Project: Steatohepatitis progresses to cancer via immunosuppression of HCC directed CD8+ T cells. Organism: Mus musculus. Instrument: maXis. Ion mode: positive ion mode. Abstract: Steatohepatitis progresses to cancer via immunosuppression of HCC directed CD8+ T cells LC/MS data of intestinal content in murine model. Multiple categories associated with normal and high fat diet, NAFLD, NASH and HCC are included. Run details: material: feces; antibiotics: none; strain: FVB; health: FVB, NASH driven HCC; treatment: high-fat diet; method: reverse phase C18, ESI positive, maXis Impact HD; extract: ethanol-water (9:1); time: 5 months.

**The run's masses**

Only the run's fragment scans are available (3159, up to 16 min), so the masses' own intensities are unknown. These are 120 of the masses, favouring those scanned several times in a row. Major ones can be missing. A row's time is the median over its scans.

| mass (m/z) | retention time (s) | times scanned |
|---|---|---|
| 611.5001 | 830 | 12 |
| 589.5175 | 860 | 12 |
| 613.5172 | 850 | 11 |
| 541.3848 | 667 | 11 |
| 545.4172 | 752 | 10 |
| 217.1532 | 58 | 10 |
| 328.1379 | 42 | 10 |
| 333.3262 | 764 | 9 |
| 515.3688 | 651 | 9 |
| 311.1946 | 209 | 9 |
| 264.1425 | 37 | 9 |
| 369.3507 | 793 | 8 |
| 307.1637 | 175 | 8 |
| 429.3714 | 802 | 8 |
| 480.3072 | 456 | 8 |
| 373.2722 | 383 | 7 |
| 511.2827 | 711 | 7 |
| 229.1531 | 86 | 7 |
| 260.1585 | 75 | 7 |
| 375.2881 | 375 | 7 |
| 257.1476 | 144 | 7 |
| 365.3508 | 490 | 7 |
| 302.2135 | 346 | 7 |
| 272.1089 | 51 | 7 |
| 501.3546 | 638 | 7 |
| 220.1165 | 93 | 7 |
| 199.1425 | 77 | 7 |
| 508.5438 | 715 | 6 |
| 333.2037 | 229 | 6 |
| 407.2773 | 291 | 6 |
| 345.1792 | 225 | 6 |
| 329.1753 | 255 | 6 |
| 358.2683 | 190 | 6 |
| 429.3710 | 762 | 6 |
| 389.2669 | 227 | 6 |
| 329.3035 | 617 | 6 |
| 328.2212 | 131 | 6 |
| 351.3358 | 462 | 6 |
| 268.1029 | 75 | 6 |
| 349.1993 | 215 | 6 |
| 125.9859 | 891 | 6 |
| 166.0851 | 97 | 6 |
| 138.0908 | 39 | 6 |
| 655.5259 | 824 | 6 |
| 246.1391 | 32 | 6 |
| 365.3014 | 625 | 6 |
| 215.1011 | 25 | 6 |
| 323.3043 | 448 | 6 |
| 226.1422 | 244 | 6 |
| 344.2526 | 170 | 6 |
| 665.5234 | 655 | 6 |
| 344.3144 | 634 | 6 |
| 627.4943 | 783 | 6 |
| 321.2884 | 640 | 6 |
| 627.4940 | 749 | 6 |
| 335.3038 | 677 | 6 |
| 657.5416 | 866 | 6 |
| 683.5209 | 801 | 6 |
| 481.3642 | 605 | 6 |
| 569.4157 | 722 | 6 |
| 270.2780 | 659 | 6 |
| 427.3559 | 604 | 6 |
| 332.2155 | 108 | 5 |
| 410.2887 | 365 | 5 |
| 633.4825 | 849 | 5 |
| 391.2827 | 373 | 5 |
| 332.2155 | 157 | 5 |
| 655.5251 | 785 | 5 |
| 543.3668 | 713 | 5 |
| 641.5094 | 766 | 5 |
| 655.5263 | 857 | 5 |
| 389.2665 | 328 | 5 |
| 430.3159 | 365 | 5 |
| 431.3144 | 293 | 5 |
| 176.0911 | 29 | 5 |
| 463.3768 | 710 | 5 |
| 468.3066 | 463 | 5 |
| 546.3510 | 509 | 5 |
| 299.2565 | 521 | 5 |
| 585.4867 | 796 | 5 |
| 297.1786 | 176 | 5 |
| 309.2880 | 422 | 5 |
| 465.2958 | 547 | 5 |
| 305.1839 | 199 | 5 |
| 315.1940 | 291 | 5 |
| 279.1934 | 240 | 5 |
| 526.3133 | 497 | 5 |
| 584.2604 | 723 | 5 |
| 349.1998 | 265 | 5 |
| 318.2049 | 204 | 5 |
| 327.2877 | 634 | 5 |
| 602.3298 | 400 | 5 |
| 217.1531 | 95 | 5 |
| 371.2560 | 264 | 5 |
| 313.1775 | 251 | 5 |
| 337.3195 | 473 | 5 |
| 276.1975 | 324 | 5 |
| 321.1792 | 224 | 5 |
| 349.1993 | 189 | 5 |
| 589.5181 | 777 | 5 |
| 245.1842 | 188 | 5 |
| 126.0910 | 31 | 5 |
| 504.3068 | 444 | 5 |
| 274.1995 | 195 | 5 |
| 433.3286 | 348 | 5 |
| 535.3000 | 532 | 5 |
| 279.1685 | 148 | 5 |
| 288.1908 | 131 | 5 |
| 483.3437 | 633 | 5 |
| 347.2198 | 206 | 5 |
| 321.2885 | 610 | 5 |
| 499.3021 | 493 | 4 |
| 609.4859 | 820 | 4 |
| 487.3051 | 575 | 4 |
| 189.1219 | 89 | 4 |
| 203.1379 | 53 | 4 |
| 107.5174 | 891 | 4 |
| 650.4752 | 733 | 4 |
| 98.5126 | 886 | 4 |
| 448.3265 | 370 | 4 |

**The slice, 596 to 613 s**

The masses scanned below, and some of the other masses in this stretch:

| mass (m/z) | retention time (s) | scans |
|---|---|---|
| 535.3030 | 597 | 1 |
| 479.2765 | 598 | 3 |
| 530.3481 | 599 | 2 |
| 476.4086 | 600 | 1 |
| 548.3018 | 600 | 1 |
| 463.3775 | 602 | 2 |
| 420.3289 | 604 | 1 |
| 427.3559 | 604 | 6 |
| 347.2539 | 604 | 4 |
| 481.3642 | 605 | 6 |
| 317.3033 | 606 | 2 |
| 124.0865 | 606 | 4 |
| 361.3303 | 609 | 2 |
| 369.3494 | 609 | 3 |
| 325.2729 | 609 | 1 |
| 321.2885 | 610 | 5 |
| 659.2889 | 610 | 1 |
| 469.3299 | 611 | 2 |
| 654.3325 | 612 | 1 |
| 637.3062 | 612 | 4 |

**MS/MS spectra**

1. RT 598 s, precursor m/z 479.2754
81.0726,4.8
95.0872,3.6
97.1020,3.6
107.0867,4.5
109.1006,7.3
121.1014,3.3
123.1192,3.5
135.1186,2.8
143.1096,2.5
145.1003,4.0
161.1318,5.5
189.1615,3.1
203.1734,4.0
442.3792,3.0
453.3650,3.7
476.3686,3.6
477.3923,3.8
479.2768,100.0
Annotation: Small ions: 161.1318 C12H17+, 145.1003 C11H13+, 121.1014 C9H13+, 109.1006 C8H13+, 97.1020 C7H13+. No confident formula. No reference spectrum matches.

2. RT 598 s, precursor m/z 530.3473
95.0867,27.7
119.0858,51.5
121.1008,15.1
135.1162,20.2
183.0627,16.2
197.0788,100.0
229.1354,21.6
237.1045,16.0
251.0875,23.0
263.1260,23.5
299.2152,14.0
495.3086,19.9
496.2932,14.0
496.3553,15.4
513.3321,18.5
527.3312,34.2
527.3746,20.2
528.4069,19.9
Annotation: Precursor loses H2O + NH3 to 495.3086. Small ions: 135.1162 C10H15+, 121.1008 C9H13+, 119.0858 C9H11+. No confident formula. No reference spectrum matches.

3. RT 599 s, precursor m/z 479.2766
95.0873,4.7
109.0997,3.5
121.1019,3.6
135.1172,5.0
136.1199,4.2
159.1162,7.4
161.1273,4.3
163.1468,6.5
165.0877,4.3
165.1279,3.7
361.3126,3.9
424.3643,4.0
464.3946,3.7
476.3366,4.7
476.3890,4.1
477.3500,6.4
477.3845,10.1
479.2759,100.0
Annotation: Small ions: 165.1279 C11H17O+, 159.1162 C12H15+, 135.1172 C10H15+, 121.1019 C9H13+. No confident formula. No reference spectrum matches.

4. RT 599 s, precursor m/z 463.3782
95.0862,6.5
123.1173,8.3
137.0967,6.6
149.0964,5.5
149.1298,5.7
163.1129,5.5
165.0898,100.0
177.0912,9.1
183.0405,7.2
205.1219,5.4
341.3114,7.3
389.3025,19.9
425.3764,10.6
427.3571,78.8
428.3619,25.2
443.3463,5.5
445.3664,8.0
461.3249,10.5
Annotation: C29H51O4+; most likely C29H50O4 as [M+H]+. No structure assigned. Class: Prenol lipids.
Peaks:
95.0862: C7H11+
123.1173: C9H15+
137.0967: C9H13O+
149.0964: C10H13O+
165.0898: C10H13O2+
177.0912: C11H13O2+
205.1219: C13H17O2+
389.3025: C25H41O3+ (C4H10O lost)
427.3571: C29H47O2+ (2 H2O lost)
445.3664: C29H49O3+ (H2O lost)
Candidates for C29H50O4 [M+H]+, with the chance of each:
Cc1c(C)c2c(c(C)c1O)CCC(C)(CCCC(C)CCCC(C)(O)CCCC(C)(C)O)O2 (0.37)
CC1=C(C)C(=O)C(CCC(C)(O)CCCC(C)CCCC(C)CCCC(C)(C)O)=C(C)C1=O (0.10)
Cc1c(C)c2c(c(C)c1O)CCC(C)(CCCC(C)CC(O)CC(C)CCCC(C)(C)O)O2 (0.09)
Cc1c(C)c2c(c(C)c1O)CC(O)C(C)(CCCC(C)CCCC(C)CCCC(C)CO)O2 (in silico) (0.04)
none of these (0.40)

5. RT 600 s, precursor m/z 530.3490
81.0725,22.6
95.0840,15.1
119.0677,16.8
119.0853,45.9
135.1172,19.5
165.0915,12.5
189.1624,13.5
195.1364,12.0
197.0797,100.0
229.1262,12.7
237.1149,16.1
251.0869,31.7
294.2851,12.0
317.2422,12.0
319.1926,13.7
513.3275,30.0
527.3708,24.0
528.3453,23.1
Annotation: Ion formula probably C28H52NO6S+.
Peaks:
95.0840: C7H11+
119.0853: C9H11+
135.1172: C10H15+
165.0915: C10H13O2+
189.1624: C14H21+
195.1364: C12H19O2+
197.0797: C10H13O4+
229.1262: C12H21O2S+
237.1149: C10H21O4S+
251.0869: C17H15S+
319.1926: C16H31O4S+

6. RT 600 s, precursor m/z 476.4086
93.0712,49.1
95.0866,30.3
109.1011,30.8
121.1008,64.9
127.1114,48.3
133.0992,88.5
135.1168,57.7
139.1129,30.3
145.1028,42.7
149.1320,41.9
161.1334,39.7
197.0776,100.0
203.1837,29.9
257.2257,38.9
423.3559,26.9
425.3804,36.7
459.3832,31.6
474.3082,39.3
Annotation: Ion formula probably C30H54NO3+. This scan alone may not settle the call.

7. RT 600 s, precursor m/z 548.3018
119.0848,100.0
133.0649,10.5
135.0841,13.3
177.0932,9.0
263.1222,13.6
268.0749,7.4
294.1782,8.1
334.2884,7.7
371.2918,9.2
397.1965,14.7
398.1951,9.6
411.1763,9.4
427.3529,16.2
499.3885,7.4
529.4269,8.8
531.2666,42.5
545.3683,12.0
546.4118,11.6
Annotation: Small ions: 119.0848 C9H11+. No confident formula. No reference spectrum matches.

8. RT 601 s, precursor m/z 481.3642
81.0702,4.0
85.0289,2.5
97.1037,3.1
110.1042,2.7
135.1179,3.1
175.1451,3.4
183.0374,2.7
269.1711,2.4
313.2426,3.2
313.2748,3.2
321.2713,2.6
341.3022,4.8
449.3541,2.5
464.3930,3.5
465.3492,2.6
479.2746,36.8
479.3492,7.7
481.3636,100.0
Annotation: Ion formula probably C30H50NaO3+. This ion alone may not settle the call.

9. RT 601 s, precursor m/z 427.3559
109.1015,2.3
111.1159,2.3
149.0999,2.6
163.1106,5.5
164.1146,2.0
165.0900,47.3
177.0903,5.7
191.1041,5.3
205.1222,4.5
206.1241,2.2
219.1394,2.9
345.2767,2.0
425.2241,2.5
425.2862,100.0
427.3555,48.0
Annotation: Comes out with scan 4, and the two masses fit one molecule, C29H50O4, as [M+H]+ there and [M+H-2H2O]+ here. The ion is then C29H47O2+.

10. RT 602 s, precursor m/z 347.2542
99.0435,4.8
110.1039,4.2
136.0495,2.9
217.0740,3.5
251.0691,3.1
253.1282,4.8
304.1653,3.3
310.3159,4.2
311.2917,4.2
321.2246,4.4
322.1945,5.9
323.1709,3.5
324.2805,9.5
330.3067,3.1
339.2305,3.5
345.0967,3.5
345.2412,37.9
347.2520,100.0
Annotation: Ion formula probably C20H36NaO3+. This scan alone may not settle the call.

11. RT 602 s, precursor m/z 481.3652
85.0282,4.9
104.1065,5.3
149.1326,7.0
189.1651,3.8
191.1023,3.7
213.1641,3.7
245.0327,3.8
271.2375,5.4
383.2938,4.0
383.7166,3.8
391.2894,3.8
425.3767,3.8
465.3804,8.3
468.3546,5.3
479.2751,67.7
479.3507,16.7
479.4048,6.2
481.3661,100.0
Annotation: Small ions: 149.1326 C11H17+, 104.1065 C5H14NO+, 85.0282 C4H5O2+. No confident formula. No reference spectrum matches.

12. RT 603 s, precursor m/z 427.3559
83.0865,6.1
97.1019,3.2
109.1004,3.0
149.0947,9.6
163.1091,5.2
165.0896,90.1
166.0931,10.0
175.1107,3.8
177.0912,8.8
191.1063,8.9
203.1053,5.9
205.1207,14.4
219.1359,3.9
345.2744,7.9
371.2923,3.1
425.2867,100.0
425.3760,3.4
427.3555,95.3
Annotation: Comes out with scan 4, and the two masses fit one molecule, C29H50O4, as [M+H]+ there and [M+H-2H2O]+ here. So this ion is probably C29H47O2+.

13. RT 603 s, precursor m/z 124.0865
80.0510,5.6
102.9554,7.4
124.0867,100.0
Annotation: The ion is C6H10N3+. This scan alone may not settle the call.

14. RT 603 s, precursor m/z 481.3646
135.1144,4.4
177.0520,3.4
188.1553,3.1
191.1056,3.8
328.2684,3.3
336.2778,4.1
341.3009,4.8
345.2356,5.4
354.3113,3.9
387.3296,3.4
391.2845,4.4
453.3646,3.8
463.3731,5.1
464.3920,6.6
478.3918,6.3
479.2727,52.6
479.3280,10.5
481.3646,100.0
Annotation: Ion formula probably C30H50NaO3+. This ion alone may not settle the call.

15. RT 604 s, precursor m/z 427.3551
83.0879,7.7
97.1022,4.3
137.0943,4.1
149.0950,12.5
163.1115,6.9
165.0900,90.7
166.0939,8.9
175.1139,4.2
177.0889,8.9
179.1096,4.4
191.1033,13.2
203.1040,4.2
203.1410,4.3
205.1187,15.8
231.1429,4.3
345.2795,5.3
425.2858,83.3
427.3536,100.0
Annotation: Comes out with scan 4, and the two masses fit one molecule, C29H50O4, as [M+H]+ there and [M+H-2H2O]+ here. That would make the ion C29H47O2+.

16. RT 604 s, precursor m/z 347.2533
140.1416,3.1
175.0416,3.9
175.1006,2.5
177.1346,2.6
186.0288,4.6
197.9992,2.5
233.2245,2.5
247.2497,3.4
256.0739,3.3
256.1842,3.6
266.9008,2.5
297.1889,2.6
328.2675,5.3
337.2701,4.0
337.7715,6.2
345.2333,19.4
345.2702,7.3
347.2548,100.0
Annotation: Ion formula probably C20H36NaO3+. This scan alone may not settle the call.

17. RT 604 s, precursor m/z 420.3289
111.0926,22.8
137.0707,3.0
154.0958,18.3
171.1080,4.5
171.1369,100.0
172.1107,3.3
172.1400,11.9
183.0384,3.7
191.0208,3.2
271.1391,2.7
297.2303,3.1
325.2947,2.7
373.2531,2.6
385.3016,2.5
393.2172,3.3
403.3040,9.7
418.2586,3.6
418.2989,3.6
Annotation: [M+NH4]+ of C22H42O6; probably Triethylene glycol bis(2-ethylhexanoate), CCCCC(CC)C(=O)OCCOCCOCCOC(=O)C(CC)CCCC or a near isomer.
Peaks:
171.1369: C10H19O2+
403.3040: C22H43O6+ (NH3 lost)
Candidates for C22H42O6 [M+NH4]+, with the chance of each:
Triethylene glycol bis(2-ethylhexanoate), CCCCC(CC)C(=O)OCCOCCOCCOC(=O)C(CC)CCCC (0.43)
2-[2-(2-octanoyloxyethoxy)ethoxy]ethyl octanoate, CCCCCCCC(=O)OCCOCCOCCOC(=O)CCCCCCC (0.03)
none of these (0.54)

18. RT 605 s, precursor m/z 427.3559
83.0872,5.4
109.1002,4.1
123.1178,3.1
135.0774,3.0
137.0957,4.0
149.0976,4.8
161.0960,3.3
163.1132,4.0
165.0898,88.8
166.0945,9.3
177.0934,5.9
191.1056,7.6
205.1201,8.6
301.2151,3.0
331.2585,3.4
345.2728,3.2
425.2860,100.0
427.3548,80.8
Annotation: Comes out with scan 4, and together they fit one molecule, C29H50O4, as [M+H]+ there and [M+H-2H2O]+ here. So this ion is probably C29H47O2+.

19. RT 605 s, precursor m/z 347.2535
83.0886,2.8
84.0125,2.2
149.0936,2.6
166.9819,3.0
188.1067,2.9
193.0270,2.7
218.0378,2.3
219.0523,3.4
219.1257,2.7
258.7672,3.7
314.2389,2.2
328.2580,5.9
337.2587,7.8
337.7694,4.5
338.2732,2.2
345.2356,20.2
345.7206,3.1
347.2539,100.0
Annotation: Ion formula probably C20H36NaO3+. This scan alone may not settle the call.

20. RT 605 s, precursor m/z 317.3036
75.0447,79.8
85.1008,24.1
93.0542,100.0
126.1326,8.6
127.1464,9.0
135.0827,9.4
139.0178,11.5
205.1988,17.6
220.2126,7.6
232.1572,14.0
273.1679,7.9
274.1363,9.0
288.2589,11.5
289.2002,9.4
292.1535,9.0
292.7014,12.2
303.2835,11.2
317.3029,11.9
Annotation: Tentatively the lipid MG O-16:0 (C19H40O3, [M+H]+).
Peaks:
75.0447: C3H7O2+
85.1008: C6H13+
93.0542: C3H9O3+
127.1464: C9H19+
317.3029: C19H41O3+ precursor

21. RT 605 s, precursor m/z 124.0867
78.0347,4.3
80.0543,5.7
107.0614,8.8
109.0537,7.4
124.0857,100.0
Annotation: Ion formula probably C6H10N3+. This scan alone may not settle the call.

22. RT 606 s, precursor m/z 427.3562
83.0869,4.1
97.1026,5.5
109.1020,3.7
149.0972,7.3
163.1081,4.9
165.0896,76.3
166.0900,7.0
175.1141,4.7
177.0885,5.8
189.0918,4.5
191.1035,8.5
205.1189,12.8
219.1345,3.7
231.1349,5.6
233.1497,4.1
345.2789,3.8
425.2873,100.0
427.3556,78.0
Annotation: Elutes with scan 4, and the two masses fit one molecule, C29H50O4, as [M+H]+ there and [M+H-2H2O]+ here. That would make the ion C29H47O2+.

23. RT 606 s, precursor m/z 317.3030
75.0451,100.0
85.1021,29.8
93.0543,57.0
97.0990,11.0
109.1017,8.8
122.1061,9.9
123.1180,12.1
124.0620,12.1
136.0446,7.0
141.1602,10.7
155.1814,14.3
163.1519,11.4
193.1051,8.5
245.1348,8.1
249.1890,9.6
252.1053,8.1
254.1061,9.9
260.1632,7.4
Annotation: C19H41O3+; most likely C19H40O3 as [M+H]+. No structure assigned. This scan alone may not settle the call.
Peaks:
75.0451: C3H7O2+
85.1021: C6H13+
93.0543: C3H9O3+
109.1017: C8H13+

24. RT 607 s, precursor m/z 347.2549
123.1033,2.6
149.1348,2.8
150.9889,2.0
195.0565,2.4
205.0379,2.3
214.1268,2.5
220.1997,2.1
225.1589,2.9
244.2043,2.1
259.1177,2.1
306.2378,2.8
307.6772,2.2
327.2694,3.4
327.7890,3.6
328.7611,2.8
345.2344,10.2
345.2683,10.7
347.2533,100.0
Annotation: Ion formula probably C20H36NaO3+. This scan alone may not settle the call.

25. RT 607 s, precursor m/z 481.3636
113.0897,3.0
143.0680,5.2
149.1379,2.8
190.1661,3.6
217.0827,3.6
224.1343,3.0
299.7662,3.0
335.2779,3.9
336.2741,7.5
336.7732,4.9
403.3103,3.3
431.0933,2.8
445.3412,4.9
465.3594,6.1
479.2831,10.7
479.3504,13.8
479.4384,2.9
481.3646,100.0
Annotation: Ion formula probably C30H50NaO3+. This ion alone may not settle the call.

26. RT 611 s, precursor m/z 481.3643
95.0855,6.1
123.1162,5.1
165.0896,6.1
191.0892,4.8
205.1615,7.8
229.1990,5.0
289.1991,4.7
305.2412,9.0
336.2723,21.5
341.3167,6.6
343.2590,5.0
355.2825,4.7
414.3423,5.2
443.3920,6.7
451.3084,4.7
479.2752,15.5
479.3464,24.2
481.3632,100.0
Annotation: Ion formula probably C30H50NaO3+. This ion alone may not settle the call.

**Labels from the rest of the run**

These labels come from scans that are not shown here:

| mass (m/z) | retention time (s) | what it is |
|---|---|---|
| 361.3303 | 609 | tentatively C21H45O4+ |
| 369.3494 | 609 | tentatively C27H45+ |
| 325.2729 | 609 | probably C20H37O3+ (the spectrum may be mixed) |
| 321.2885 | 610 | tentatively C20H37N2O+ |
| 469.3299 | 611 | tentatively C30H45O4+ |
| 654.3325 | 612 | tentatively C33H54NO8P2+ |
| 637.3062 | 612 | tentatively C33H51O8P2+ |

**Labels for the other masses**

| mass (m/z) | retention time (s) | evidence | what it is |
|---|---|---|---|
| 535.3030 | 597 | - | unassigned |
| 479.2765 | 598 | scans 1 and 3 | unassigned |
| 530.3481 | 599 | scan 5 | tentatively C28H52NO6S+ |
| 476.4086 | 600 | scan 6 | tentatively C30H54NO3+ |
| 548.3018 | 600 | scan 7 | unassigned |
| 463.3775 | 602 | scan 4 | probably C29H50O4 [M+H]+ |
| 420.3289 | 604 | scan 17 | likely Triethylene glycol bis(2-ethylhexanoate) or an isomer, C22H42O6 [M+NH4]+, usually a lab contaminant |
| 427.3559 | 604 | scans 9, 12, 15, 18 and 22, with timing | probably [M+H-2H2O]+ of the molecule that gives 463.3775 (C29H50O4) |
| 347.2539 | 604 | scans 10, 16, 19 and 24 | tentatively C20H36NaO3+ |
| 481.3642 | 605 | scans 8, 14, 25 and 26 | tentatively C30H50NaO3+ |
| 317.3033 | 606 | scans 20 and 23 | tentatively MG O-16:0, C19H40O3 [M+H]+ |
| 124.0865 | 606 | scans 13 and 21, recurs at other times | probably C6H10N3+ (perhaps background, or a peak's tail) |
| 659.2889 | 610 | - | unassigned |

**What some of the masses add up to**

- At 602 s, 2 masses probably come from one molecule, C29H50O4: 463.3775 [M+H]+ and 427.3559 [M+H-2H2O]+.